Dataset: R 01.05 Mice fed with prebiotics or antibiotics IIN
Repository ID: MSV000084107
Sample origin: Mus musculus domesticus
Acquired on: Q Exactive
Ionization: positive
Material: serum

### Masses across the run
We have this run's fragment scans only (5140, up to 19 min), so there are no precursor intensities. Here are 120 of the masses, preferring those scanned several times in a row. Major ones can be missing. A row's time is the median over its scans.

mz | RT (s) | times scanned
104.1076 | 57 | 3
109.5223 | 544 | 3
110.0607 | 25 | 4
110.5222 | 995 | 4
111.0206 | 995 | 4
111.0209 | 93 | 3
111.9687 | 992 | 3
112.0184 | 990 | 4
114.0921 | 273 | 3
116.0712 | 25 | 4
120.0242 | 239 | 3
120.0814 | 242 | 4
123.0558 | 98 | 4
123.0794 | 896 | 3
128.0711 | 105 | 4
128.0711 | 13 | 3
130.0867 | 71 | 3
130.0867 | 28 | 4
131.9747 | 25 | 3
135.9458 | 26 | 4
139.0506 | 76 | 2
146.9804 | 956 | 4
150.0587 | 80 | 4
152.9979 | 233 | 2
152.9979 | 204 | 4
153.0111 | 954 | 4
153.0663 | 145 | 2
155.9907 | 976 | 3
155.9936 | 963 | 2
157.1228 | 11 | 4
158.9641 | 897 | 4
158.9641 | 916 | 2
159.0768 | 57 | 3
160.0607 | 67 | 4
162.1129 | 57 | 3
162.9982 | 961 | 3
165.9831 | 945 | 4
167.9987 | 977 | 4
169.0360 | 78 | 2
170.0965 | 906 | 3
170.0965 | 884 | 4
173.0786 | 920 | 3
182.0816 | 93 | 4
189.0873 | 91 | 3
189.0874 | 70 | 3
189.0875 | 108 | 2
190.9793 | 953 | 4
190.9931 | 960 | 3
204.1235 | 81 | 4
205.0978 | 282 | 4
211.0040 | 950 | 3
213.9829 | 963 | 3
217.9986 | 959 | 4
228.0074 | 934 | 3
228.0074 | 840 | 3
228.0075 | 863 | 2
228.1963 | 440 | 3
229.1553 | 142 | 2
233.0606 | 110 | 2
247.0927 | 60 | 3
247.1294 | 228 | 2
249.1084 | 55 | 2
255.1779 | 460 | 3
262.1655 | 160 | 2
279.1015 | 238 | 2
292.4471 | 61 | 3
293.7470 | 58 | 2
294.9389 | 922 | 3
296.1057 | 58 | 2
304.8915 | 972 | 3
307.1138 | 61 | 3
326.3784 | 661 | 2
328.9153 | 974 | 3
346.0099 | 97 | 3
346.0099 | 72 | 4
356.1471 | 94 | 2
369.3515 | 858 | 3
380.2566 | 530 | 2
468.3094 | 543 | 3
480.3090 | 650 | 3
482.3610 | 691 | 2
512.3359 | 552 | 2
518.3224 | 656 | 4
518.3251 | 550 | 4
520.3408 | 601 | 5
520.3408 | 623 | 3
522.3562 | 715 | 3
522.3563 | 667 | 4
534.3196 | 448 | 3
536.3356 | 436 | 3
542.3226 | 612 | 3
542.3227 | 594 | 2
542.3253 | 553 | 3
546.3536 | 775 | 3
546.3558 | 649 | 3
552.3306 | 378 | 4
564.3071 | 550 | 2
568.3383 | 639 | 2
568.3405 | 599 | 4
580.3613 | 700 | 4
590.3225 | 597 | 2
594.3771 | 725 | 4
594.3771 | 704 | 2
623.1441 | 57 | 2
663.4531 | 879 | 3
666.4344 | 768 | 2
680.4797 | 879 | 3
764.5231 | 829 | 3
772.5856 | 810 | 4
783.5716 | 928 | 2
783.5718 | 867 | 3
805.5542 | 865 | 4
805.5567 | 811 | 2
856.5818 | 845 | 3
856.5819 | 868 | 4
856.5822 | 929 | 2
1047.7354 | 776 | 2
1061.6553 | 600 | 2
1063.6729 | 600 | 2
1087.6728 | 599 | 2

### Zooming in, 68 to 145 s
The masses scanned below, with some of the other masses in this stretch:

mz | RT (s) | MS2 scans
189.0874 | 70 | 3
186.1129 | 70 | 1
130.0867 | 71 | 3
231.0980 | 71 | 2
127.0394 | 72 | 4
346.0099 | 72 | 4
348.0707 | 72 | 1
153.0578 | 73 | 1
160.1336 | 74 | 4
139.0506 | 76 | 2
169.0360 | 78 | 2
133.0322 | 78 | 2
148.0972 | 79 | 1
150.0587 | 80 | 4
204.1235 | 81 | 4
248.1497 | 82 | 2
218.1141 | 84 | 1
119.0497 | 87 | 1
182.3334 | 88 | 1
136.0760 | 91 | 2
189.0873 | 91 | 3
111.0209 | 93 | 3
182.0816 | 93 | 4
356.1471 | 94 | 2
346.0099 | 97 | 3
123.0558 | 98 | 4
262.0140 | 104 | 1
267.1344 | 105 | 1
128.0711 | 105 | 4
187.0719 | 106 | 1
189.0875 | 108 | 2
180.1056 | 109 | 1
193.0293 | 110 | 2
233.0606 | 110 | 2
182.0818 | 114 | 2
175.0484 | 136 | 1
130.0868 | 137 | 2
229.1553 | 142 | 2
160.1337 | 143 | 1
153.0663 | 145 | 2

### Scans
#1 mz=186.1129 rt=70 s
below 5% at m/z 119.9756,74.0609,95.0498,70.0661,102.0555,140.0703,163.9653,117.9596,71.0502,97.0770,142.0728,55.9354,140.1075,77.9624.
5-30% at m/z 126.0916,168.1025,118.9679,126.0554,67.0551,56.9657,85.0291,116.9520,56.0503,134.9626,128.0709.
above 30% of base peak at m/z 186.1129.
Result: C9H16NO3+; most likely C9H15NO3 as [M+H]+. No structure assigned.
Annotated peaks: 186.1129 = C9H16NO3+ precursor; 168.1025 = C9H14NO2+ (loss of H2O); 140.1075 = C8H14NO+ (loss of CH2O2); 128.0709 = C6H10NO2+ (loss of C3H6O); 126.0916 = C7H12NO+ (loss of C2H4O2); 126.0554 = C6H8NO2+ (loss of C3H8O); 102.0555 = C4H8NO2+ (loss of C5H8O); 95.0498 = C6H7O+ (loss of C3H9NO2); 85.0291 = C4H5O2+; 74.0609 = C3H8NO+; 71.0502 = C4H7O+; 70.0661 = C4H8N+; 67.0551 = C5H7+; 56.0503 = C3H6N+
Structure candidates for C9H15NO3 [M+H]+, most likely first: Ecgonine, CN1C2CCC1C(C(=O)O)C(O)C2 (0.11); 6-(3-hydroxypropyl)-5-oxa-6-azaspiro[3.4]octan-7-one, O=C1CC2(CCC2)ON1CCCO (0.05); prima-1, O=C1C2CCN(CC2)C1(CO)CO (0.03); none of these (0.81)

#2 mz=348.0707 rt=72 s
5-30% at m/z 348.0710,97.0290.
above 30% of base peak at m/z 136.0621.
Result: [M+H]+ of C10H14N5O7P, probably adenosine 5'-monophosphate, Nc1ncnc2c1ncn2C1OC(COP(=O)(O)O)C(O)C1O. Class: Purine nucleotides. This scan alone may not settle the call.
Annotated peaks: 348.0710 = C10H15N5O7P+ precursor; 97.0290 = C5H5O2+
Structure candidates for C10H14N5O7P [M+H]+, most likely first: adenosine 5'-monophosphate, Nc1ncnc2c1ncn2C1OC(COP(=O)(O)O)C(O)C1O (0.73); 2'-Adenylic acid, Nc1ncnc2c1ncn2C1OC(CO)C(O)C1OP(=O)(O)O (0.04); 3'-AMP, Nc1ncnc2c1ncn2C1OC(CO)C(OP(=O)(O)O)C1O (0.03); 7-(5-O-phosphono-ribofuranosyl)-7H-purin-2-amine, N=c1nc2ncn(C3OC(COP(=O)(O)O)C(O)C3O)c2c[nH]1 (0.03); none of these (0.17)

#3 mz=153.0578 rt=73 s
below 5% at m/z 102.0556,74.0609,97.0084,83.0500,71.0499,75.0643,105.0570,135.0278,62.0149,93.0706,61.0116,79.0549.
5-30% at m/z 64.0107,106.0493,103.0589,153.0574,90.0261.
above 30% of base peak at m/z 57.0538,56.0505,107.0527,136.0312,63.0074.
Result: Precursor loses NH3 to 136.0312, CH2O2 to 107.0527. Formula: undetermined. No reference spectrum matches.

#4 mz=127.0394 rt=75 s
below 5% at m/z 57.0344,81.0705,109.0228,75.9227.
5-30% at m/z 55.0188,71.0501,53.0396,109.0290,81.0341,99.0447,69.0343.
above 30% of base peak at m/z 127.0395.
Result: The ion is C6H7O3+. Class: Pyrans.
Annotated peaks: 127.0395 = C6H7O3+ precursor; 109.0290 = C6H5O2+ (loss of H2O); 99.0447 = C5H7O2+ (loss of CO); 81.0341 = C5H5O+ (loss of CH2O2); 71.0501 = C4H7O+ (loss of C2O2); 69.0343 = C4H5O+ (loss of C2H2O2); 57.0344 = C3H5O+ (loss of C3H2O2); 55.0188 = C3H3O+ (loss of C3H4O2); 53.0396 = C4H5+ (loss of C2H2O3)

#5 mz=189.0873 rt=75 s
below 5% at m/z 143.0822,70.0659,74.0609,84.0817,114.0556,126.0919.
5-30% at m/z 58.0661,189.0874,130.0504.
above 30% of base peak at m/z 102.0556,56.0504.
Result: The ion is C7H13N2O4+. Class: Carboxylic acids and derivatives. Possibly formed in the source.
Annotated peaks: 189.0874 = C7H13N2O4+ precursor; 143.0822 = C6H11N2O2+ (loss of CH2O2); 130.0504 = C5H8NO3+ (loss of C2H5NO); 102.0556 = C4H8NO2+ (loss of C3H5NO2); 74.0609 = C3H8NO+; 70.0659 = C4H8N+; 58.0661 = C3H8N+; 56.0504 = C3H6N+

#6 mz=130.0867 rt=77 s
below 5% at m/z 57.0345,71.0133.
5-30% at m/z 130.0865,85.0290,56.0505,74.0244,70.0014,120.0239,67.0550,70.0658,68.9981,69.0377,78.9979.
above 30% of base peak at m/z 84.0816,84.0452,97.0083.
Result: The ion is C6H12NO2+.
Annotated peaks: 130.0865 = C6H12NO2+ precursor; 85.0290 = C4H5O2+ (loss of C2H7N); 84.0816 = C5H10N+ (loss of CH2O2); 84.0452 = C4H6NO+ (loss of C2H6O); 74.0244 = C2H4NO2+ (loss of C4H8); 70.0658 = C4H8N+ (loss of C2H4O2); 68.9981 = C3HO2+; 67.0550 = C5H7+ (loss of CH5NO2); 56.0505 = C3H6N+ (loss of C3H6O2)
Structure candidates for C6H11NO2 [M+H]+, most likely first: 2-iminohexanoic acid, CCCCC(=N)C(=O)O (0.07); 2-imino-3-methylpentanoic acid, CCC(C)C(=N)C(=O)O (0.04); none of these (0.89)

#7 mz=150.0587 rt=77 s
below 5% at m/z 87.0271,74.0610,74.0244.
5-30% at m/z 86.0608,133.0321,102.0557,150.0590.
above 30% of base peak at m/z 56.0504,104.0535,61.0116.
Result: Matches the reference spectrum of Methionine. Formula C5H11NO2S, ion [M+H]+, structure CSCCC(N)C(=O)O. A positional isomer or stereoisomer could give the same spectrum. Compound class: Organic acids and derivatives / Carboxylic acids and derivatives.
Annotated peaks: 150.0590 = C5H12NO2S+ precursor; 133.0321 = C5H9O2S+ (loss of NH3); 104.0535 = C4H10NS+ (loss of CH2O2); 102.0557 = C4H8NO2+ (loss of CH4S); 87.0271 = C4H7S+ (loss of CH5NO2); 74.0610 = C3H8NO+ (loss of C2H4OS); 74.0244 = C2H4NO2+ (loss of C3H8S); 61.0116 = C2H5S+ (loss of C3H7NO2); 56.0504 = C3H6N+ (loss of C2H6O2S)

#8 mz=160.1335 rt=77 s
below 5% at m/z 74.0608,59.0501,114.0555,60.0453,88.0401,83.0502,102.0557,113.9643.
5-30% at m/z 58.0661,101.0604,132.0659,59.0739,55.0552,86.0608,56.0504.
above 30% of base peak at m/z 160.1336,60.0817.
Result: The ion is C8H18NO2+.
Annotated peaks: 160.1336 = C8H18NO2+ precursor; 101.0604 = C5H9O2+ (loss of C3H9N); 88.0401 = C3H6NO2+ (loss of C5H12); 86.0608 = C4H8NO+ (loss of C4H10O); 74.0608 = C3H8NO+ (loss of C5H10O); 60.0817 = C3H10N+; 60.0453 = C2H6NO+; 59.0501 = C3H7O+; 58.0661 = C3H8N+; 56.0504 = C3H6N+; 55.0552 = C4H7+

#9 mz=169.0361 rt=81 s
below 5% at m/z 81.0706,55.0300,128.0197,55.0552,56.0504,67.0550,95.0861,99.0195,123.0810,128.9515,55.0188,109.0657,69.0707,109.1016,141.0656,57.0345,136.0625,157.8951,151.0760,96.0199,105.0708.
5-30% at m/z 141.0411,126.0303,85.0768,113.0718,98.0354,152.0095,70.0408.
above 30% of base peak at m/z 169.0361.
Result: Tentatively Uric acid, O=c1[nH]c(=O)c2[nH]c(O)nc2[nH]1 (C5H4N4O3, [M+H]+).
Annotated peaks: 169.0361 = C5H5N4O3+ precursor; 141.0411 = C4H5N4O2+ (loss of CO); 126.0303 = C4H4N3O2+ (loss of HNCO); 99.0195 = C3H3N2O2+ (loss of C2H2N2O); 98.0354 = C3H4N3O+ (loss of C2HNO2); 96.0199 = C3H2N3O+ (loss of C2H3NO2); 55.0300 = C2H3N2+; 55.0188 = C3H3O+
Structure candidates for C5H4N4O3 [M+H]+, most likely first: Uric acid, O=c1[nH]c(=O)c2[nH]c(O)nc2[nH]1 (0.66); 2,4-dihydro-1H-pyrazolo[4,3-d]pyrimidine-3,5,7-trione, O=c1[nH]c(=O)c2[nH][nH]c(=O)c2[nH]1 (0.05); none of these (0.29)

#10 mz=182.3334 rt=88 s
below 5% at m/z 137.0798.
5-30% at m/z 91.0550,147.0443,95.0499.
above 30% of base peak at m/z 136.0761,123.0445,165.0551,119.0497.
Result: Formula: undetermined. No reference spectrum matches.

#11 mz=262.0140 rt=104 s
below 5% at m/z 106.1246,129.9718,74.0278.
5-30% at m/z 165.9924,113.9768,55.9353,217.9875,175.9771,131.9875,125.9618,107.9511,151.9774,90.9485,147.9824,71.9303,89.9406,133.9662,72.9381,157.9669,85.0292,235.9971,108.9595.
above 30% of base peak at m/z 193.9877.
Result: Likely inorganic or metal-containing ion.

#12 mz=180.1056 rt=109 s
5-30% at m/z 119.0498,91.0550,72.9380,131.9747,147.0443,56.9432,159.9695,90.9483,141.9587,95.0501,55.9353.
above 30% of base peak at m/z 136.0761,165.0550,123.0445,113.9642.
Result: Formula: undetermined. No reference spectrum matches.

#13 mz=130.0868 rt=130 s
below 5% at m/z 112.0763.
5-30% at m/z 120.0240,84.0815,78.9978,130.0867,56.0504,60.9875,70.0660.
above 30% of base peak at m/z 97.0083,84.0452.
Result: The ion is C6H12NO2+. Some main peaks are unassigned, so the spectrum may be mixed.

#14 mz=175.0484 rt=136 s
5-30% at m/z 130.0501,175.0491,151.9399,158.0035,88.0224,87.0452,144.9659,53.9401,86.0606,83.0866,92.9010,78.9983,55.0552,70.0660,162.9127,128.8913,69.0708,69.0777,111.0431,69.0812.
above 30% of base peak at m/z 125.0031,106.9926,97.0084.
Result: Tentative composition C7H8N2NaO2+. Another ion of the same compound would help confirm this. Some main peaks are unassigned, so the spectrum may be mixed.

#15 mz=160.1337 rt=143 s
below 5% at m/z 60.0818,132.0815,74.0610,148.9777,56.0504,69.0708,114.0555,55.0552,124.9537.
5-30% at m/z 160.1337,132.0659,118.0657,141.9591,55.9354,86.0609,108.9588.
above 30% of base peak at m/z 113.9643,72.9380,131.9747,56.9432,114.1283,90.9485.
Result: The ion is C8H18NO2+. This scan alone may not settle the call. Some main peaks are unassigned, so the spectrum may be mixed.

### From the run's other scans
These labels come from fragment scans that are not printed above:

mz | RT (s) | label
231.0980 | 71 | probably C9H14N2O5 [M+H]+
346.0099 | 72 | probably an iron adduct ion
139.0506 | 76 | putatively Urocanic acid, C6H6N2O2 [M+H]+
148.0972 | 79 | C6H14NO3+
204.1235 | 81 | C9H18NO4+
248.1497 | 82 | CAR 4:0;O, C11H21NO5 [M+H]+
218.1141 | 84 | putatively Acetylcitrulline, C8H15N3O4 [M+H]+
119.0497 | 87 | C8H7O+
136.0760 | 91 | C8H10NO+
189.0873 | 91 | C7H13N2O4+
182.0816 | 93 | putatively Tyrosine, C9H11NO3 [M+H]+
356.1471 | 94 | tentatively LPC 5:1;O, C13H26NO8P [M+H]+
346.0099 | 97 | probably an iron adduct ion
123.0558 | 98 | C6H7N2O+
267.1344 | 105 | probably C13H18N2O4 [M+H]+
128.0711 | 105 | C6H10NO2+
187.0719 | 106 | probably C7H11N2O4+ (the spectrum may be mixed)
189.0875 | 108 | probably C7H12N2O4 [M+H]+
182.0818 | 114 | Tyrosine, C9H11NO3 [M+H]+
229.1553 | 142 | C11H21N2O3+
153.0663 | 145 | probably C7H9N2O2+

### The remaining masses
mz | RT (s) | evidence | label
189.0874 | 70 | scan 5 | C7H13N2O4+
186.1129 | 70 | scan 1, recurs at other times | probably C9H15NO3 [M+H]+ (perhaps background, or a peak's tail)
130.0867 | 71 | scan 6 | C6H12NO2+
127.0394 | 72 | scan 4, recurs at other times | C6H7O3+ (perhaps background, or a peak's tail)
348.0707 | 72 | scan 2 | likely adenosine 5'-monophosphate, C10H14N5O7P [M+H]+
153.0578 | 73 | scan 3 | unlabelled
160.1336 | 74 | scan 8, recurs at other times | C8H18NO2+ (perhaps background, or a peak's tail)
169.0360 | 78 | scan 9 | tentatively Uric acid, C5H4N4O3 [M+H]+
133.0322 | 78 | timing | probably [M+H-NH3]+ of the molecule that gives 150.0587 (putatively Methionine)
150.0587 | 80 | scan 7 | putatively Methionine, C5H11NO2S [M+H]+
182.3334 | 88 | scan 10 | unlabelled
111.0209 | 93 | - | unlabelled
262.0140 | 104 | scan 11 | probably an inorganic or metal-containing ion
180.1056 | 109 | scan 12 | unlabelled
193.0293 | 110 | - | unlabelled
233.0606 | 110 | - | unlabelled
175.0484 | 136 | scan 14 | tentatively C7H8N2NaO2+ (the spectrum may be mixed)
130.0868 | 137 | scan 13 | probably C6H12NO2+ (the spectrum may be mixed)
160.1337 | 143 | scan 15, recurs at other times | probably C8H18NO2+ (the spectrum may be mixed) (perhaps background, or a peak's tail)

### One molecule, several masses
- At 80 s, 2 masses probably come from one molecule, putatively Methionine (C5H11NO2S): 150.0587 [M+H]+ and 133.0322 [M+H-NH3]+.